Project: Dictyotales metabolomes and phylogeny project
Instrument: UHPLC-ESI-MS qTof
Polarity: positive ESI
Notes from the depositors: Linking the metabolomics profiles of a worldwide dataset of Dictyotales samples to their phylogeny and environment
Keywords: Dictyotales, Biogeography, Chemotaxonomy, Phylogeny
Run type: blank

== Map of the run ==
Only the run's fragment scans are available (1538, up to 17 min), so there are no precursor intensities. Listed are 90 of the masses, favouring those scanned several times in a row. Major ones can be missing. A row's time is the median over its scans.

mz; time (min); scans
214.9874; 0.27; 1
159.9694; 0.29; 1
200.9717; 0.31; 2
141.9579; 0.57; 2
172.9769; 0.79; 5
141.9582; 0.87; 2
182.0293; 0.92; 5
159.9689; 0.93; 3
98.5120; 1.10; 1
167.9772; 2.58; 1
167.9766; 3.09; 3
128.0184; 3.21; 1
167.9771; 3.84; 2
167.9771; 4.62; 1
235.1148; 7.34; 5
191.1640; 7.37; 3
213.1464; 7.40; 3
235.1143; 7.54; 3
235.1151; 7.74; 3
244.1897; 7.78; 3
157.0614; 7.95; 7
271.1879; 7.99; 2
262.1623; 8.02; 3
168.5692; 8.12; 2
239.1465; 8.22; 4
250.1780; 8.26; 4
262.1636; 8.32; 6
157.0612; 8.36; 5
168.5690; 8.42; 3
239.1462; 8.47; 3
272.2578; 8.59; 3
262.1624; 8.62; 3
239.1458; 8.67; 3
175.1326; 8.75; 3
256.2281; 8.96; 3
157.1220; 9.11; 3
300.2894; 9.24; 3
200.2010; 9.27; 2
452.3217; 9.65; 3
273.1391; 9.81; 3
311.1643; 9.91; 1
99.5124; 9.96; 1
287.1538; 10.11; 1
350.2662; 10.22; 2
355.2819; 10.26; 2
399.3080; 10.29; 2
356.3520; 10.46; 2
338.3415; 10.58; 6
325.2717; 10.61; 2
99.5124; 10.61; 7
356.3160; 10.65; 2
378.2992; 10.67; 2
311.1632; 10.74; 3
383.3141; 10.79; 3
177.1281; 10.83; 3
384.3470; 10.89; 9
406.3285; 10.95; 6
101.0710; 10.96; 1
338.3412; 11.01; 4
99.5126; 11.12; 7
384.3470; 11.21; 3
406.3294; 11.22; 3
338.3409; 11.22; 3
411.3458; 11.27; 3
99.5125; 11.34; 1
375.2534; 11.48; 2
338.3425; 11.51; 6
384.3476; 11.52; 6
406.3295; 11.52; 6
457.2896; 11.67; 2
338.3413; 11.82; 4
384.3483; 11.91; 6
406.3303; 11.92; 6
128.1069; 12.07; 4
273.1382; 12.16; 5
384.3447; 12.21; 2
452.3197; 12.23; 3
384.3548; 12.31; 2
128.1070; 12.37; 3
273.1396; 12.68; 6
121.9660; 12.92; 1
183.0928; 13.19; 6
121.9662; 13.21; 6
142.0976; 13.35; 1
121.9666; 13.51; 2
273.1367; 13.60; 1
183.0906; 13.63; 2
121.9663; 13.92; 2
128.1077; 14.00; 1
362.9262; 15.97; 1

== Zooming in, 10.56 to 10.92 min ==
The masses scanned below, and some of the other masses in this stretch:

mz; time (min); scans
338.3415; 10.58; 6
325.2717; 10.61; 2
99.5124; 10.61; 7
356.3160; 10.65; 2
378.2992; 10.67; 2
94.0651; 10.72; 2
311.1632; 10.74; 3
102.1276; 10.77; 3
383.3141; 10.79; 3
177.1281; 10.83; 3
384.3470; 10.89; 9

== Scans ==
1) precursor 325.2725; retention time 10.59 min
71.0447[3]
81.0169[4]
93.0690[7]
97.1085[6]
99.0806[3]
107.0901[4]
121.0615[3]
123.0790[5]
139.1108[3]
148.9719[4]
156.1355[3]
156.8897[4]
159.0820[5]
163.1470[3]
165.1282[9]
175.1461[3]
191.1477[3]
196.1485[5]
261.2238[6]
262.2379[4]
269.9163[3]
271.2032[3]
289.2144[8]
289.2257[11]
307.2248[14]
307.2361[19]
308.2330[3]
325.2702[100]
No confident match or formula.

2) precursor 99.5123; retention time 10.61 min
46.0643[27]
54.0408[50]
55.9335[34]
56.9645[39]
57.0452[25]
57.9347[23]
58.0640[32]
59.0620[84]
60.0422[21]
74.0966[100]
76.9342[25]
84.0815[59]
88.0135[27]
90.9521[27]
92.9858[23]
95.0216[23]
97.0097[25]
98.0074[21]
Not annotated.

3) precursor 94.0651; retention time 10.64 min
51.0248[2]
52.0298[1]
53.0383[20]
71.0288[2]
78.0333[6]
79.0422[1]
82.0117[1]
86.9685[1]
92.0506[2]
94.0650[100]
Ion formula C6H8N+; adduct and structure open. Likely class: Pyridines and derivatives.
Peaks: 53.0383 C4H5+ loss of C2H3N; 78.0333 C5H4N+ loss of CH4; 94.0650 C6H8N+ (precursor)

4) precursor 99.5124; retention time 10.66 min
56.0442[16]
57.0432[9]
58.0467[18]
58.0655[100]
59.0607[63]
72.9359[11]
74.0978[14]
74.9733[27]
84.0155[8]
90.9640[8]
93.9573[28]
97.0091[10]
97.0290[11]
No annotation.

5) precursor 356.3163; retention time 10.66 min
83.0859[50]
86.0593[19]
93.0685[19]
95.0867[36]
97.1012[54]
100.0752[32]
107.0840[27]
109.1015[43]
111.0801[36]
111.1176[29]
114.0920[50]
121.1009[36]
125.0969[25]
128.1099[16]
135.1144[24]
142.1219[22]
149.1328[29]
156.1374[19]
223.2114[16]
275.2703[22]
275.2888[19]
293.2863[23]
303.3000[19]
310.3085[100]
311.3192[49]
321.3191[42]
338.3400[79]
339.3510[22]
Tentative composition C21H42NO3+.
Peaks: 83.0859 C6H11+; 86.0593 C4H8NO+; 97.1012 C7H13+; 100.0752 C5H10NO+; 109.1015 C8H13+; 111.0801 C7H11O+; 111.1176 C8H15+; 114.0920 C6H12NO+; 121.1009 C9H13+; 125.0969 C8H13O+; 142.1219 C8H16NO+; 149.1328 C11H17+; 156.1374 C9H18NO+

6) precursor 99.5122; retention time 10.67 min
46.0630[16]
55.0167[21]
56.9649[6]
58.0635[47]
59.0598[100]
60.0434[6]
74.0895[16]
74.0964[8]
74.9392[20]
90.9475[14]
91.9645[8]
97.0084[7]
Unknown.

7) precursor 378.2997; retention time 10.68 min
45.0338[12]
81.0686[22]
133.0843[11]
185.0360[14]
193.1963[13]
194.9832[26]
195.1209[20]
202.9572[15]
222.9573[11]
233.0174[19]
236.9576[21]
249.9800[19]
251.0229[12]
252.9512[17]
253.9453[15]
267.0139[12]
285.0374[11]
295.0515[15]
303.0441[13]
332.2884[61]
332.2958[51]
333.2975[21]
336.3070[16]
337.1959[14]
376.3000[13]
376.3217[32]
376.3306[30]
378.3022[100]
Tentative composition C23H40NO3+. Some main peaks are unassigned, so the spectrum may be mixed.

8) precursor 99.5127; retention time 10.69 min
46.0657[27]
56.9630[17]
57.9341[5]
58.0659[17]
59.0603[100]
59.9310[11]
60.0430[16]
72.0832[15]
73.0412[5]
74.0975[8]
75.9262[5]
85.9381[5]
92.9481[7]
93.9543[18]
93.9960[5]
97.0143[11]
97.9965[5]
No annotation.

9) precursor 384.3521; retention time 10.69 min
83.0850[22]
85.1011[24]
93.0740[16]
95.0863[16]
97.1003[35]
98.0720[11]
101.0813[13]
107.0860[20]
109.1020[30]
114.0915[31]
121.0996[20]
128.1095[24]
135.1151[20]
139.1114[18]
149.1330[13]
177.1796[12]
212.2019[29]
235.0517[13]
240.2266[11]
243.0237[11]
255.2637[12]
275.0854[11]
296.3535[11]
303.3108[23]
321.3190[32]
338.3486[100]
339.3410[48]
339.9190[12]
Mass differences fit CH2O2 to 338.3486.

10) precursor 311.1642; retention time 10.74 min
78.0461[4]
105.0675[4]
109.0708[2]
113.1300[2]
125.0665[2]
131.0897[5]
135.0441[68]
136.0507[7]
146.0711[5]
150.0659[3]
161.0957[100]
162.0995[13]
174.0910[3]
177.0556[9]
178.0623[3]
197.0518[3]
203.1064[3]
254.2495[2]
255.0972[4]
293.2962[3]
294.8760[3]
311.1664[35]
Avobenzone, COc1ccc(C(=O)CC(=O)c2ccc(C(C)(C)C)cc2)cc1; C20H22O3, [M+H]+. No standard was run. Likely class: Linear 1,3-diarylpropanoids.
Chance of each structure for C20H22O3 [M+H]+: Avobenzone, COc1ccc(C(=O)CC(=O)c2ccc(C(C)(C)C)cc2)cc1, p=95%; something else, p=5%
Peaks: 135.0441 C8H7O2+ methylenedioxybenzyl or methoxybenzoyl; 161.0957 C11H13O+ from *C(=O)c1ccc(C(C)(C)C)cc1; 177.0556 C10H9O3+ from *C(=O)CC(=O)c1ccc(OC)cc1; 311.1664 C20H23O3+ (precursor)

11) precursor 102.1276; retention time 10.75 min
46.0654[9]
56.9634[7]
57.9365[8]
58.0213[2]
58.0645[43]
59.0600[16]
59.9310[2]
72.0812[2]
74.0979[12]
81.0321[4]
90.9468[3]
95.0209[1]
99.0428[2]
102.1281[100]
Tentatively Triethylamine, CCN(CC)CC (C6H15N, [M+H]+). Likely class: Organonitrogen compounds. This scan alone may not settle the call.
Chance of each structure for C6H15N [M+H]+: Triethylamine, CCN(CC)CC, p=63%; something else, p=37%
Peaks: 46.0654 C2H8N+ loss of C4H8; 58.0645 C3H8N+ loss of C3H8; 72.0812 C4H10N+ loss of C2H6; 102.1281 C6H16N+ (precursor)

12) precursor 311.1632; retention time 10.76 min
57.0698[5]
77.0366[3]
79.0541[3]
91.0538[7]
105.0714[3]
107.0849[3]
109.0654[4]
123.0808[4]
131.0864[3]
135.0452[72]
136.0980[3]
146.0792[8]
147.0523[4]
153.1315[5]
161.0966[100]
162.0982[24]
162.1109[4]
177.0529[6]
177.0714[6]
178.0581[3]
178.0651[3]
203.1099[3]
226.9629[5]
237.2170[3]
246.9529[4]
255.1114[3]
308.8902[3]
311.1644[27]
Avobenzone, COc1ccc(C(=O)CC(=O)c2ccc(C(C)(C)C)cc2)cc1; C20H22O3, [M+H]+. No standard was run. Likely class: Linear 1,3-diarylpropanoids.
Chance of each structure for C20H22O3 [M+H]+: Avobenzone, COc1ccc(C(=O)CC(=O)c2ccc(C(C)(C)C)cc2)cc1, p=93%; something else, p=7%
Peaks: 57.0698 C4H9+ from *C(C)(C)C; 91.0538 C7H7+; 161.0966 C11H13O+ from *C(=O)c1ccc(C(C)(C)C)cc1; 311.1644 C20H23O3+ (precursor)

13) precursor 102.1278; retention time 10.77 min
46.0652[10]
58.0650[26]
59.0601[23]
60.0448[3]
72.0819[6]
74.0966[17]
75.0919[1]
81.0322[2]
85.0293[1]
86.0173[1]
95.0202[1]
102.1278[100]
Tentatively Triethylamine, CCN(CC)CC (C6H15N, [M+H]+). Likely class: Organonitrogen compounds. This scan alone may not settle the call.
Chance of each structure for C6H15N [M+H]+: Triethylamine, CCN(CC)CC, p=63%; something else, p=37%
Peaks: 46.0652 C2H8N+ loss of C4H8; 58.0650 C3H8N+ loss of C3H8; 74.0966 C4H12N+ loss of C2H4; 102.1278 C6H16N+ (precursor)

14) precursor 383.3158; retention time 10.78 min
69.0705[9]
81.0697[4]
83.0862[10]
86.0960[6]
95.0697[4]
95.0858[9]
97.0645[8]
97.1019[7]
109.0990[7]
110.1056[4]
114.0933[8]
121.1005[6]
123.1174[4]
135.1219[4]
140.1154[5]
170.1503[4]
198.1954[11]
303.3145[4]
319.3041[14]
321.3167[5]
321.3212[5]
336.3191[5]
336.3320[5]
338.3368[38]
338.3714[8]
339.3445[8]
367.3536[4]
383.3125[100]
Unknown.

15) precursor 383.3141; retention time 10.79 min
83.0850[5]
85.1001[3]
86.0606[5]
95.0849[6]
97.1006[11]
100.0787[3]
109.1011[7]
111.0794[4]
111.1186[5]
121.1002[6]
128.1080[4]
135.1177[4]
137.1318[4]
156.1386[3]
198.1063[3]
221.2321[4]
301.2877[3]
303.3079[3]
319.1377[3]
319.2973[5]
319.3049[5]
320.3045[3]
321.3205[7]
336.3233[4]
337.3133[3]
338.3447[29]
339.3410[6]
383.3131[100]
Tentative composition C23H43O4+.

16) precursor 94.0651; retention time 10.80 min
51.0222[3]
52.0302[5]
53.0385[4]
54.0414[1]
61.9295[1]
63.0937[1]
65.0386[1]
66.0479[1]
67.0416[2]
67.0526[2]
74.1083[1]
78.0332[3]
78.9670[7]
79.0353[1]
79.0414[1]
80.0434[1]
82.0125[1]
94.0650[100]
Ion formula C6H8N+; adduct and structure open. Likely class: Pyridines and derivatives.
Peaks: 51.0222 C4H3+ loss of C2H5N; 53.0385 C4H5+ loss of C2H3N; 65.0386 C5H5+ loss of CH3N; 78.0332 C5H4N+ loss of CH4; 79.0414 C5H5N+•; 94.0650 C6H8N+ (precursor)

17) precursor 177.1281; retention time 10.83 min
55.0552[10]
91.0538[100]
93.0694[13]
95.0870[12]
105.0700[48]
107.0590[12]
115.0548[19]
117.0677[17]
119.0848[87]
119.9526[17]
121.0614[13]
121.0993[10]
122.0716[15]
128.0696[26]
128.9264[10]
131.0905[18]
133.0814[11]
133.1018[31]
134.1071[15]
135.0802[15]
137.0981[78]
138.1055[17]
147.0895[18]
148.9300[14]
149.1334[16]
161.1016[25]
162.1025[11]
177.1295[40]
Ion formula C12H17O+; adduct and structure open. This scan alone may not settle the call.

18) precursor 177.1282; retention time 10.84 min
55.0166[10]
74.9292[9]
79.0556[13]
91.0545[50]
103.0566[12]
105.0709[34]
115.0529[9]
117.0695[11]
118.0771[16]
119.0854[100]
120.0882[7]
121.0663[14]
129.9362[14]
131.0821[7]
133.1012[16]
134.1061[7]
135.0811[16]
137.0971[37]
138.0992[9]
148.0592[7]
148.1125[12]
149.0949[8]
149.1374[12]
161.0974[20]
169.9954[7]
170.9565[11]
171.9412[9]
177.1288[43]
Ion formula C12H17O+; adduct and structure open. This scan alone may not settle the call.
Peaks: 91.0545 C7H7+ loss of C5H10O; 117.0695 C9H9+ loss of C3H8O; 118.0771 C9H10+•; 119.0854 C9H11+ loss of C3H6O; 133.1012 C10H13+ loss of C2H4O; 135.0811 C9H11O+ loss of C3H6; 177.1288 C12H17O+ (precursor)

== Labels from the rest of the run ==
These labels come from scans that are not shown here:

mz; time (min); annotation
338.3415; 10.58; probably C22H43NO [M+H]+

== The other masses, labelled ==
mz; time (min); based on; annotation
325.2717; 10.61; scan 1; not assigned
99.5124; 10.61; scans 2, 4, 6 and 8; not assigned
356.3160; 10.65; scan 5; tentatively C21H42NO3+
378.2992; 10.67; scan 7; tentatively C23H40NO3+ (the spectrum may be mixed)
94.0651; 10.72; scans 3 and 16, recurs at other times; C6H8N+ (perhaps background, or a peak's tail)
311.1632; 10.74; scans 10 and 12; Avobenzone, C20H22O3 [M+H]+
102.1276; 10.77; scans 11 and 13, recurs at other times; tentatively Triethylamine, C6H15N [M+H]+, usually a lab contaminant (perhaps background, or a peak's tail)
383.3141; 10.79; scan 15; tentatively C23H43O4+
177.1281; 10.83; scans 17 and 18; probably C12H17O+
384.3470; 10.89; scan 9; not assigned